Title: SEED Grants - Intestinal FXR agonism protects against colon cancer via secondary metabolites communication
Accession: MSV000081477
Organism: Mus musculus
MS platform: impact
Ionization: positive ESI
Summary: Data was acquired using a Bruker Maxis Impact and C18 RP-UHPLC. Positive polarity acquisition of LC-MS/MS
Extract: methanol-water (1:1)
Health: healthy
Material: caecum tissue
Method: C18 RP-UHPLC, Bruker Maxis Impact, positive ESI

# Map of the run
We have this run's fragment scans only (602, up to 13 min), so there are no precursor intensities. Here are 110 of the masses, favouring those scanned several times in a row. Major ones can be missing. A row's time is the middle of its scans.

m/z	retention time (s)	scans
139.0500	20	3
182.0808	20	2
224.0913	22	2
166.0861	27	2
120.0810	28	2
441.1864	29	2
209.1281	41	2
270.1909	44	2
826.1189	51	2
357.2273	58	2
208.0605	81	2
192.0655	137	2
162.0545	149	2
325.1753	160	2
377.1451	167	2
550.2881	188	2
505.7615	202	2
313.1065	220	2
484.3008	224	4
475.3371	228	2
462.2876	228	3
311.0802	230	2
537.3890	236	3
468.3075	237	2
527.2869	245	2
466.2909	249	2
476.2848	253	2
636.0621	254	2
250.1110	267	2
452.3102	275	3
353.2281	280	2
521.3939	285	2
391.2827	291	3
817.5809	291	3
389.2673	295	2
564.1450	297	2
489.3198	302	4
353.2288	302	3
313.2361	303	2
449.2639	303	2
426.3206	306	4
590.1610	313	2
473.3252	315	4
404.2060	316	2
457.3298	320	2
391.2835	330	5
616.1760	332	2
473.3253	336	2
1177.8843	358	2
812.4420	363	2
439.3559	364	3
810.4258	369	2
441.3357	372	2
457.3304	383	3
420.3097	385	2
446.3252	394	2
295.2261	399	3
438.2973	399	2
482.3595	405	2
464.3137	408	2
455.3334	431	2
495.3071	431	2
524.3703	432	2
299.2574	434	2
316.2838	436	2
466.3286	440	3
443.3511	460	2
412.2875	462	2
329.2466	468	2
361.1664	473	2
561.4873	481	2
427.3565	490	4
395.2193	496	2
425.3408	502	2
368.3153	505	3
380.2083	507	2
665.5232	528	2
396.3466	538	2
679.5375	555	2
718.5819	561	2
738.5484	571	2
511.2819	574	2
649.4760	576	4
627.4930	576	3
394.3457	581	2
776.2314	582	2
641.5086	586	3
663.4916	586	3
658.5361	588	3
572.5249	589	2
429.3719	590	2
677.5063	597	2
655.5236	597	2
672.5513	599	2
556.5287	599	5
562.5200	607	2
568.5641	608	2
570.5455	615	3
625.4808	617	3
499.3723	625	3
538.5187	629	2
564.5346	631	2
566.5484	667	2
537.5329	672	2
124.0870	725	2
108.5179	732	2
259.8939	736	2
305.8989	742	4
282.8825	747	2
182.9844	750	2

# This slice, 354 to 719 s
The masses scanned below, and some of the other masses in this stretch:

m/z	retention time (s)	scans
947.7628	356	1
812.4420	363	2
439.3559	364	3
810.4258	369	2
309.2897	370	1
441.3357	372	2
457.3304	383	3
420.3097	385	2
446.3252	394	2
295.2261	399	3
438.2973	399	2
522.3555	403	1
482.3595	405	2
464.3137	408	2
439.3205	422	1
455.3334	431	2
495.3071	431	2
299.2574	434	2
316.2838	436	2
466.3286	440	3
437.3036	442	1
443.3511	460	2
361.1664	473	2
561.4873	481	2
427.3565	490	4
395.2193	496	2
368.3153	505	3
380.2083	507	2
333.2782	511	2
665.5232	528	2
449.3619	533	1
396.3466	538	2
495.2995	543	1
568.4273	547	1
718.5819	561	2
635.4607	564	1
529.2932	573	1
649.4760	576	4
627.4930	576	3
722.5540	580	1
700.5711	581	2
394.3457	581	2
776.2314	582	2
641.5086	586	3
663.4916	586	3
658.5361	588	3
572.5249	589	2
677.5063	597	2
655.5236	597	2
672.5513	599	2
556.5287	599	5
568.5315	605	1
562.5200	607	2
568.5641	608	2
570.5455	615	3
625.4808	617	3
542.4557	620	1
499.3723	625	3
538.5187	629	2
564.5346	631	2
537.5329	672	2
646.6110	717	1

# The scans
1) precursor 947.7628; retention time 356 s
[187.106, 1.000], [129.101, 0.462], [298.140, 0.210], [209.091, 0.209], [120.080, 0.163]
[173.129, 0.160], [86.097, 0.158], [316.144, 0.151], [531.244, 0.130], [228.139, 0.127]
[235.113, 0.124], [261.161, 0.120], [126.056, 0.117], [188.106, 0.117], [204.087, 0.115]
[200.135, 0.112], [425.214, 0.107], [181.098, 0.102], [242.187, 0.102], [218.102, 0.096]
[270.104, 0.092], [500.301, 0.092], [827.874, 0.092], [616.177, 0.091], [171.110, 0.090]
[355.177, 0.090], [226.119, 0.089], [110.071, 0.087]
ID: By mass alone: 173.129 C8H17N2O2+, 110.071 C5H8N3+.

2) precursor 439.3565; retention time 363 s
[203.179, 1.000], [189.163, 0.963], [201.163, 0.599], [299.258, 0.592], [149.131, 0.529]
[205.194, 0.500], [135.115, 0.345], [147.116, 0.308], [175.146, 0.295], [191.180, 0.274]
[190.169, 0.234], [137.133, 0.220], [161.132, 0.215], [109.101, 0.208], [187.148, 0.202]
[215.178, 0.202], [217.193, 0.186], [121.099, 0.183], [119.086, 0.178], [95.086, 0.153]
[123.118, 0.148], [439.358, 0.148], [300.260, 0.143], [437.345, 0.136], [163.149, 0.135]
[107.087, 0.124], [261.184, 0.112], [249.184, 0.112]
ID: The ion is C30H47O2+.
Peaks:
- 439.358 C30H47O2+ precursor
- 261.184 C17H25O2+
- 249.184 C16H25O2+
- 205.194 C15H25+
- 203.179 C15H23+
- 201.163 C15H21+
- 189.163 C14H21+
- 187.148 C14H19+
- 161.132 C12H17+
- 149.131 C11H17+
- 147.116 C11H15+
- 137.133 C10H17+
- 109.101 C8H13+
- 95.086 C7H11+

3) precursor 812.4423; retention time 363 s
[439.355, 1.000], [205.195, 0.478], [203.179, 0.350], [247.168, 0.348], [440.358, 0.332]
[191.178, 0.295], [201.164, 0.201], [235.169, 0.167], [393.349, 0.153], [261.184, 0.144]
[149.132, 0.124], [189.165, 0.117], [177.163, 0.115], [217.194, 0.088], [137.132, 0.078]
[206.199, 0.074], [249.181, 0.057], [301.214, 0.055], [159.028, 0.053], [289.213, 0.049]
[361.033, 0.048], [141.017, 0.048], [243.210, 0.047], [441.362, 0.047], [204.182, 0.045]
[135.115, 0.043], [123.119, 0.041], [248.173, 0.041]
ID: Likely formula C41H62O15 ([M+NH4]+, ion C41H66NO15+). Class: Prenol lipids.
Structure candidates for C41H62O15 [M+NH4]+, most likely first:
- Betavulgaroside IV, CC1(C)CCC2(C(=O)O)CCC3(C)C(=CCC4C5(C)CCC(OC6OC(C(=O)O)C(O)C(OC(OCC(=O)O)C(O)C(=O)O)C6O)C(C)(C)C5CCC43C)C2C1, p=0.48
- CC1C(OC2OC(C(=O)O)C(O)C(O)C2OC2OC(C(=O)O)C(O)C(O)C2O)CCC2(C)C1CCC1(C)C2CC=C2C3CC(C)(C(=O)O)CCC3(C)CCC21C, p=0.09
- not listed, p=0.43
Peaks:
- 439.355 C30H47O2+
- 393.349 C29H45+
- 261.184 C17H25O2+
- 247.168 C16H23O2+
- 243.210 C18H27+
- 235.169 C15H23O2+
- 217.194 C16H25+
- 205.195 C15H25+
- 203.179 C15H23+
- 201.164 C15H21+
- 191.178 C14H23+
- 177.163 C13H21+
- 159.028 C6H7O5+
- 149.132 C11H17+
- 141.017 C6H5O4+
- 137.132 C10H17+

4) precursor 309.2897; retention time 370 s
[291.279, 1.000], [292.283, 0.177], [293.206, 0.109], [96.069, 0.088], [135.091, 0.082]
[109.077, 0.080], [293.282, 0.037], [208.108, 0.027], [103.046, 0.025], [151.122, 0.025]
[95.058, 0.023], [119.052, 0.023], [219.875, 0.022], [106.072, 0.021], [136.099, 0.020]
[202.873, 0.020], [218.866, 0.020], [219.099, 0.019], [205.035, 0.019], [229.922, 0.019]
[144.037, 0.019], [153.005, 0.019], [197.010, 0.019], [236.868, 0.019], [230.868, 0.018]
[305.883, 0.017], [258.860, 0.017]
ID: Formula candidates: C19H37N2O+, score 0.59. If right, neutral C19H36N2O, [M+H]+. If C19H37N2O+: assigned ions: 291.279 C19H35N2+, 135.091 C8H11N2+, 109.077 C6H9N2+. Neutral losses: H2O to 291.279.

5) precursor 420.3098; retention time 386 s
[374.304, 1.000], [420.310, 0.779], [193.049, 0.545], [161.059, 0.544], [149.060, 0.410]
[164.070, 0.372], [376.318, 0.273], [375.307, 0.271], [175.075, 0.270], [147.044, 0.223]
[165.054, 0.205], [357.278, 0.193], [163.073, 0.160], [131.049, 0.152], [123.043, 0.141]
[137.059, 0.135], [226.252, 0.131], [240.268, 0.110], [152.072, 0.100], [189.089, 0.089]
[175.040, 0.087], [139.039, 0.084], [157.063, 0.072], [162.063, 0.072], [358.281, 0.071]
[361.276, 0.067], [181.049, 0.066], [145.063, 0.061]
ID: Likely formula C25H41NO4 ([M+H]+, ion C25H42NO4+).
Structure candidates for C25H41NO4 [M+H]+, most likely first:
- CCCCCCCCCCCCCCCC1NC(C(=O)O)Cc2cc(O)c(O)cc21 (in silico), p=0.16
- not listed, p=0.84
Peaks:
- 420.310 C25H42NO4+ precursor
- 374.304 C24H40NO2+ (CH2O2 lost)
- 357.278 C24H37O2+ (CH5NO2 lost)
- 240.268 C16H34N+
- 226.252 C15H32N+
- 193.049 C10H9O4+
- 181.049 C9H9O4+
- 175.075 C11H11O2+
- 165.054 C9H9O3+
- 164.070 C9H10NO2+
- 161.059 C10H9O2+
- 149.060 C9H9O2+
- 147.044 C9H7O2+
- 145.063 C10H9O+
- 139.039 C7H7O3+
- 137.059 C8H9O2+
- 131.049 C9H7O+
- 123.043 C7H7O2+

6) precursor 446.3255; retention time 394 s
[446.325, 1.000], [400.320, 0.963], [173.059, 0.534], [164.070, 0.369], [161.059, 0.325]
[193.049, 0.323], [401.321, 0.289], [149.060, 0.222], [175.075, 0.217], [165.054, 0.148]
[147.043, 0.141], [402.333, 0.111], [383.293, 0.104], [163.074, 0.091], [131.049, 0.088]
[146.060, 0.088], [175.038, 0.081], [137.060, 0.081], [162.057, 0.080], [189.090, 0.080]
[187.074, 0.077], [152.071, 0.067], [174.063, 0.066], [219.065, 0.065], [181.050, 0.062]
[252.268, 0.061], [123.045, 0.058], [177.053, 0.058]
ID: The ion is C27H44NO4+.
Peaks:
- 446.325 C27H44NO4+ precursor
- 400.320 C26H42NO2+ (CH2O2 lost)
- 383.293 C26H39O2+ (CH5NO2 lost)
- 252.268 C17H34N+
- 219.065 C12H11O4+
- 193.049 C10H9O4+
- 189.090 C12H13O2+
- 175.075 C11H11O2+
- 175.038 C10H7O3+
- 173.059 C11H9O2+
- 165.054 C9H9O3+
- 164.070 C9H10NO2+
- 163.074 C10H11O2+
- 161.059 C10H9O2+
- 152.071 C8H10NO2+
- 149.060 C9H9O2+
- 147.043 C9H7O2+
- 146.060 C9H8NO+
- 137.060 C8H9O2+
- 131.049 C9H7O+
- 123.045 C7H7O2+

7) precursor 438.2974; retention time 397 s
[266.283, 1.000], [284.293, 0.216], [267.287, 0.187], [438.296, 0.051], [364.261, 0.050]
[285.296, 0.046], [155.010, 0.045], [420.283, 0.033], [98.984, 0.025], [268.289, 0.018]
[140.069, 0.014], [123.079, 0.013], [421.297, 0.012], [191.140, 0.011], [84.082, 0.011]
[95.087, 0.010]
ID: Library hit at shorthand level: LPE O-16:1 | C21H44NO6P | [M+H]+. Compound class: ether lysophosphatidylethanolamine.
Peaks:
- 438.296 C21H45NO6P+ precursor
- 364.261 C18H39NO4P+ (C3H6O2 lost)
- 284.293 C18H38NO+
- 266.283 C18H36N+
- 155.010 C3H8O5P+
- 98.984 H4O4P+

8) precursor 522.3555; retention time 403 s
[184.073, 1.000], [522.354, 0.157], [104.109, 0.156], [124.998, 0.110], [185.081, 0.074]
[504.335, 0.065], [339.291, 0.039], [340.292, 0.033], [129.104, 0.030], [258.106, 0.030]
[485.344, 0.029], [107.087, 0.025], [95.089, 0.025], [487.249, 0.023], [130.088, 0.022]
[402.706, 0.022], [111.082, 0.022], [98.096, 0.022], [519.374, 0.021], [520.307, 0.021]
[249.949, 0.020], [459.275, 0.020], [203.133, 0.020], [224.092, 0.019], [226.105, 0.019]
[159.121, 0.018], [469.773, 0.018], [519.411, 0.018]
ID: The ion is C26H53NO7P+. Class: Glycerophospholipids. This scan alone may not settle the call.
Peaks:
- 522.354 C26H53NO7P+ precursor
- 185.081 C9H13O4+
- 184.073 C5H15NO4P+

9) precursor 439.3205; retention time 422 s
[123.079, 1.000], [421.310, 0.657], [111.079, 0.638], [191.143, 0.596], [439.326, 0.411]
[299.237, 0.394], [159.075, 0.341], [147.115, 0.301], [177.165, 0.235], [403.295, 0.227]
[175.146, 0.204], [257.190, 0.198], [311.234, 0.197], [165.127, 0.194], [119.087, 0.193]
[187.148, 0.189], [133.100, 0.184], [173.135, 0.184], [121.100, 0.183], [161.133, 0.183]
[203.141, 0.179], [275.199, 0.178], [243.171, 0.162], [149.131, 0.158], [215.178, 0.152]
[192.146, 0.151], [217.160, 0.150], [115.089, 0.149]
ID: The ion is C29H43O3+. This scan alone may not settle the call.
Peaks:
- 421.310 C29H41O2+ (H2O lost)
- 299.237 C21H31O+
- 275.199 C18H27O2+
- 257.190 C18H25O+
- 191.143 C13H19O+
- 187.148 C14H19+
- 165.127 C11H17O+
- 161.133 C12H17+
- 123.079 C8H11O+
- 121.100 C9H13+
- 111.079 C7H11O+

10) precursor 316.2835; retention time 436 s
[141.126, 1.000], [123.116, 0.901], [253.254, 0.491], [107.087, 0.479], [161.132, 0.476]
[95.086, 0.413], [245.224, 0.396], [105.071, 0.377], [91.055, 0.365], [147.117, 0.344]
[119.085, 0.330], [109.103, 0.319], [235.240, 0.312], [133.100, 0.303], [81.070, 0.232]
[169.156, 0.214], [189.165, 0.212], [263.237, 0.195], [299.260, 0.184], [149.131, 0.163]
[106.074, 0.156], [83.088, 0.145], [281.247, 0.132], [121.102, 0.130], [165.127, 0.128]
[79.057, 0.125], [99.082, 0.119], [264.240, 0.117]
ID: Neutral losses: H2O + NH3 to 281.247. By mass alone: 95.086 C7H11+, 91.055 C7H7+, 81.070 C6H9+. Possible markers: 91.055 (benzyl or tropylium).

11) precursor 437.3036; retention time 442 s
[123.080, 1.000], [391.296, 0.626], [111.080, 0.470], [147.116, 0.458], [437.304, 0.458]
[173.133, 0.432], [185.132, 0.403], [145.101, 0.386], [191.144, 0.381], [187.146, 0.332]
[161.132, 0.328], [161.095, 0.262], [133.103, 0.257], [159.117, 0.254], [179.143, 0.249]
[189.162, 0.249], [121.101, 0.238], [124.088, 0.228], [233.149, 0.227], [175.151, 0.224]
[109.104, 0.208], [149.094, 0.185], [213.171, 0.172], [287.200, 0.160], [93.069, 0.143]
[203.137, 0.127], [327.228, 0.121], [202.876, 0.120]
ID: Tentative composition C29H41O3+.
Peaks:
- 437.304 C29H41O3+ precursor
- 287.200 C19H27O2+
- 189.162 C14H21+
- 185.132 C14H17+
- 179.143 C12H19O+
- 173.133 C13H17+
- 161.132 C12H17+
- 161.095 C11H13O+
- 159.117 C12H15+
- 147.116 C11H15+
- 145.101 C11H13+
- 123.080 C8H11O+
- 121.101 C9H13+
- 111.080 C7H11O+
- 93.069 C7H9+

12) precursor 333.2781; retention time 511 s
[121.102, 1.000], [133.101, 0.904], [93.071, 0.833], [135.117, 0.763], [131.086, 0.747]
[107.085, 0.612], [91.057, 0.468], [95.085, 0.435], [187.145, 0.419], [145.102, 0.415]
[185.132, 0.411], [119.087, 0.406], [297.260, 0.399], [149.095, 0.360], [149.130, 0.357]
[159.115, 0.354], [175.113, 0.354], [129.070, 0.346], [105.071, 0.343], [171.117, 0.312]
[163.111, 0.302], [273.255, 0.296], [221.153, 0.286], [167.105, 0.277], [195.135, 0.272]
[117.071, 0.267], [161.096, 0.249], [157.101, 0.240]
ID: The ion is C22H37O2+.

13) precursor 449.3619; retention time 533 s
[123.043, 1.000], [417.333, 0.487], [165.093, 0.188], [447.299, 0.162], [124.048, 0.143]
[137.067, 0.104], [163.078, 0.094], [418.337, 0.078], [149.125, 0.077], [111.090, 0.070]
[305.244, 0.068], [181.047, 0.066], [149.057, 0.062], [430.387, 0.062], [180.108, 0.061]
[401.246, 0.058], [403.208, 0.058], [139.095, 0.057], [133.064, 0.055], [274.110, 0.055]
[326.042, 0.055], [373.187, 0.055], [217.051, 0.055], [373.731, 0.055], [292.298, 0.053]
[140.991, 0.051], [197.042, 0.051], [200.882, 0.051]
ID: Tentative composition C28H49O4+.

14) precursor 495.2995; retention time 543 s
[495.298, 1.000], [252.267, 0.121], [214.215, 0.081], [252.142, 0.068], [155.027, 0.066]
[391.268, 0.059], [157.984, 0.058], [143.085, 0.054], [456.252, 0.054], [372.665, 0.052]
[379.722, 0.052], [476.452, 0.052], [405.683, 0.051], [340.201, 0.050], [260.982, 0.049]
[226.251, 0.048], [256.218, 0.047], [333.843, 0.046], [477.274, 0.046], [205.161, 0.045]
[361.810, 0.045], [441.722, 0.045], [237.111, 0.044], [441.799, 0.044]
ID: The ion is C29H45NaO3P+. This ion alone may not settle the call.

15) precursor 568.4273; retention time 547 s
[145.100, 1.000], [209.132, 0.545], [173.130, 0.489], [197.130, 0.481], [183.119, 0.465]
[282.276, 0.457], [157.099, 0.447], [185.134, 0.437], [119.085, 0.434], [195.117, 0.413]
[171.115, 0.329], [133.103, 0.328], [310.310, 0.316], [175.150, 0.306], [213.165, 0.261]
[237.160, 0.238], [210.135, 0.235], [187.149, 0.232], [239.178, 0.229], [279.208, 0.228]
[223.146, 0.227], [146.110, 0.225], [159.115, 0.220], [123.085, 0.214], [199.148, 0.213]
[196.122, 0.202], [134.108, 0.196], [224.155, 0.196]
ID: By mass alone: 145.100 C11H13+, 119.085 C9H11+.

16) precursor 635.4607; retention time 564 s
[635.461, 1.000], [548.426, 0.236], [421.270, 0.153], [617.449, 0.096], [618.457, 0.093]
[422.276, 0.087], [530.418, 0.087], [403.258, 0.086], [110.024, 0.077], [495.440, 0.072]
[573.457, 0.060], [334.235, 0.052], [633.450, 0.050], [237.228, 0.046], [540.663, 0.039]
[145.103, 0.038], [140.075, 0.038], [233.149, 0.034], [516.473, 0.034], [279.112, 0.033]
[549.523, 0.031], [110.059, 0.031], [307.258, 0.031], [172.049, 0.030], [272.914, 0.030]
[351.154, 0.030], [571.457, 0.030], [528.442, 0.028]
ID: Tentative composition C34H64N2NaO7+. This ion alone may not settle the call.
Peaks:
- 635.461 C34H64N2NaO7+ precursor
- 618.457 C34H63N2NaO6+•
- 617.449 C34H62N2NaO6+ (H2O lost)
- 573.457 C33H62N2NaO4+ (CH2O3 lost)
- 571.457 C33H63O7+ (CHN2Na lost)
- 548.426 C31H59NNaO5+ (C3H5NO2 lost)
- 516.473 C32H63NNaO2+
- 495.440 C31H59O4+
- 334.235 C18H33NNaO3+
- 307.258 C15H35N2O4+
- 233.149 C10H21N2O4+
- 110.059 C6H8NO+
- 110.024 C5H4NO2+

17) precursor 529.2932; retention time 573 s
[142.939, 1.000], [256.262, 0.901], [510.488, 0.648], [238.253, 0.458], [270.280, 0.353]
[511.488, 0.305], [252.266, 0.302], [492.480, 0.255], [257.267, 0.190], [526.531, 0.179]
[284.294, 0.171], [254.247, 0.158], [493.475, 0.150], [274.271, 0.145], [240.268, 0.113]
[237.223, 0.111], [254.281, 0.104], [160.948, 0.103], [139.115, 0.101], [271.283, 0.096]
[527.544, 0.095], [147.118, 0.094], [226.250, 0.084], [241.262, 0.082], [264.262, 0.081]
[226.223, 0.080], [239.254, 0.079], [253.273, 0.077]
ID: No confident match or formula.

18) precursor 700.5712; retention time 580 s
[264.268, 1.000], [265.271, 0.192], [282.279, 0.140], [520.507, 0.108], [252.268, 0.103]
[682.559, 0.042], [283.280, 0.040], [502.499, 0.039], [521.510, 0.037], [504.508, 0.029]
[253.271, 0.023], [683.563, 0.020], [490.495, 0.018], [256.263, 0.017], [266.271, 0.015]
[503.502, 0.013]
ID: The fragments point to hexosylceramide: HexCer 18:1;O2/16:0, C40H77NO8, [M+H]+.
Peaks:
- 682.559 C40H76NO7+ (H2O lost)
- 520.507 C34H66NO2+
- 282.279 C18H36NO+
- 264.268 C18H34N+
- 252.268 C17H34N+

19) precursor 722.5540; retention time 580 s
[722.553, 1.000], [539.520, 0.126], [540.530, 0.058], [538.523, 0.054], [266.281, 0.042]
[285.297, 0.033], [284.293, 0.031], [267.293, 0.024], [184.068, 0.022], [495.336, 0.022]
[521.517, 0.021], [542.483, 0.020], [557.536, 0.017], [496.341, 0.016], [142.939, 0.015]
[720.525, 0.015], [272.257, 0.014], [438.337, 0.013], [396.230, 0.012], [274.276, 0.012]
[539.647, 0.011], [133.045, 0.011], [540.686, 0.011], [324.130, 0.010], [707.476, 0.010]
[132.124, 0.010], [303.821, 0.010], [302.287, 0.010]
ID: Elutes with scan 18, and together they fit one molecule, C40H77NO8, as [M+H]+ there and [M+Na]+ here. Going by this scan only: Tentative composition C42H76NO8+. This scan alone may not settle the call.

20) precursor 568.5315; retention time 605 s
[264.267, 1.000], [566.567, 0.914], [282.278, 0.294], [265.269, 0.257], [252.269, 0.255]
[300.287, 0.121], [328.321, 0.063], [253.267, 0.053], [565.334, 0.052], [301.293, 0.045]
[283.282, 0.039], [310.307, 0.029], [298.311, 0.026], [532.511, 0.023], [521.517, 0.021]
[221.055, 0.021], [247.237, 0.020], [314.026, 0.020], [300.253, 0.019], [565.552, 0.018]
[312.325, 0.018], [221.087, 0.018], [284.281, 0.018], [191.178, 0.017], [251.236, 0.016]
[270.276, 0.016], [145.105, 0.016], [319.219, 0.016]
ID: Tentative composition C35H70NO4+. This scan alone may not settle the call.
Structure candidates for C35H69NO4 [M+H]+, most likely first:
- CCCCCCCCCCCCCC=CC(O)C(CO)NC(=O)CCCCCCCCCCCCCCCOC, p=0.25
- not listed, p=0.75
Peaks:
- 328.321 C20H42NO2+
- 282.278 C18H36NO+
- 264.267 C18H34N+
- 252.269 C17H34N+

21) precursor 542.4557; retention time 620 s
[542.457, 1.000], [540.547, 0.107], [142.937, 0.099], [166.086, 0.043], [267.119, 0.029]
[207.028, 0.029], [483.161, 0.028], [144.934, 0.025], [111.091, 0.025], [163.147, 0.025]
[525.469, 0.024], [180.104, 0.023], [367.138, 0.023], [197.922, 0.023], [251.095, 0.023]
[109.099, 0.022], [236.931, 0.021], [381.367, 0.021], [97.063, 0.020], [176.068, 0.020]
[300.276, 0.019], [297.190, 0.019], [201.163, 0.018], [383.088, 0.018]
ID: By mass alone: 166.086 C9H12NO2+, 111.091 C6H11N2+.

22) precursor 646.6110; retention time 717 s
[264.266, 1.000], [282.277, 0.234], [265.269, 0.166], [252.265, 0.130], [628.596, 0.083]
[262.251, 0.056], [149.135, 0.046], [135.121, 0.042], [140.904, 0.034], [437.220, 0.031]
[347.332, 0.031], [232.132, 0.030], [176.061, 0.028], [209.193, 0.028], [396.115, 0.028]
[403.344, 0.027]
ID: The ion is C42H80NO3+. This scan alone may not settle the call. Much of the strong signal is not assigned to this ion.

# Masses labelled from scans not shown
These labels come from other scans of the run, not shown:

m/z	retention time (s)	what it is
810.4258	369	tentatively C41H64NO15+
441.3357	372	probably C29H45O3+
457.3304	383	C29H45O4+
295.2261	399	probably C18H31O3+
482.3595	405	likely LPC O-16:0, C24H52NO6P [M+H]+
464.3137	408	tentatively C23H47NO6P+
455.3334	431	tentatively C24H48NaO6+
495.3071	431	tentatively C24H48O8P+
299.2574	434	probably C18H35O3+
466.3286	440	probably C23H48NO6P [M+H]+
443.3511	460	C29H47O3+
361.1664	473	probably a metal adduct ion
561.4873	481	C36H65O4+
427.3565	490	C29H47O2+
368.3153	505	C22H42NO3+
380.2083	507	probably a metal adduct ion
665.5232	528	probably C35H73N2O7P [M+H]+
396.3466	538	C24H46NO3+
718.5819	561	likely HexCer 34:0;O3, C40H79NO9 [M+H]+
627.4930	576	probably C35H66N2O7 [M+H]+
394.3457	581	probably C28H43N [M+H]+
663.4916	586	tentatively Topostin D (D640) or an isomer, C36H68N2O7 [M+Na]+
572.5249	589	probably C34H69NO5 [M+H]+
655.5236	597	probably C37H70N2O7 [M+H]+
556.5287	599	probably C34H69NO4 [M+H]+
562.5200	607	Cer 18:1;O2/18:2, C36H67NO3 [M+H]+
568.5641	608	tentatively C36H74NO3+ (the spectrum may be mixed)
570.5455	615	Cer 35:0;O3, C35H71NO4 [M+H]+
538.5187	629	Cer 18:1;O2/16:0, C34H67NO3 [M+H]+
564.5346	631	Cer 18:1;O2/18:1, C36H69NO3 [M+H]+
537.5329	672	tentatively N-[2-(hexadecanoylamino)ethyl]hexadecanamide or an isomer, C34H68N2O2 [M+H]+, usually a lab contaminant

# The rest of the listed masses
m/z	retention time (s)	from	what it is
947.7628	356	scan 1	unassigned
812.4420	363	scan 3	probably C41H62O15 [M+NH4]+
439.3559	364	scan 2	C30H47O2+
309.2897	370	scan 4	unassigned
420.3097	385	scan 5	probably C25H41NO4 [M+H]+
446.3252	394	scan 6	C27H44NO4+
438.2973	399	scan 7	putatively LPE O-16:1, C21H44NO6P [M+H]+
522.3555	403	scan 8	probably C26H53NO7P+
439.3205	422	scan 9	probably C29H43O3+
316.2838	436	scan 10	unassigned
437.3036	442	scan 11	tentatively C29H41O3+
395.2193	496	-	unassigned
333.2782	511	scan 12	probably C22H37O2+
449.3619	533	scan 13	tentatively C28H49O4+
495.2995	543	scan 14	probably C29H45NaO3P+
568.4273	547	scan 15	unassigned
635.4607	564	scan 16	tentatively C34H64N2NaO7+
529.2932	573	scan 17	unassigned
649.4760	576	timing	probably [M+Na]+ of the molecule that gives 627.4930 (C35H66N2O7)
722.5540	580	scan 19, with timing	tentatively C42H76NO8+, though it may just be [M+Na]+ of the molecule that gives 700.5711 (HexCer 18:1;O2/16:0)
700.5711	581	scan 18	HexCer 18:1;O2/16:0, C40H77NO8 [M+H]+
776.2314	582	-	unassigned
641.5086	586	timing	probably [M+H]+ of the molecule that gives 663.4916 (tentatively Topostin D (D640) or an isomer)
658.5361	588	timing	probably [M+NH4]+ of the molecule that gives 663.4916 (tentatively Topostin D (D640) or an isomer)
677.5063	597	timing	probably [M+Na]+ of the molecule that gives 655.5236 (C37H70N2O7)
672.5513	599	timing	probably [M+NH4]+ of the molecule that gives 655.5236 (C37H70N2O7)
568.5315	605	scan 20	tentatively C35H70NO4+
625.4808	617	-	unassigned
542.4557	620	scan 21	unassigned
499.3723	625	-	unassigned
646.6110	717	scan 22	probably C42H80NO3+ (the spectrum may be mixed)

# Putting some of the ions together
- At 576 s, 2 masses probably come from one molecule, C35H66N2O7: 627.4930 [M+H]+ and 649.4760 [M+Na]+.
- At 586 s, 3 masses probably come from one molecule, tentatively Topostin D (D640) or an isomer (C36H68N2O7): 663.4916 [M+Na]+, 641.5086 [M+H]+ and 658.5361 [M+NH4]+.
- At 597 s, 3 masses probably come from one molecule, C37H70N2O7: 655.5236 [M+H]+, 677.5063 [M+Na]+ and 672.5513 [M+NH4]+.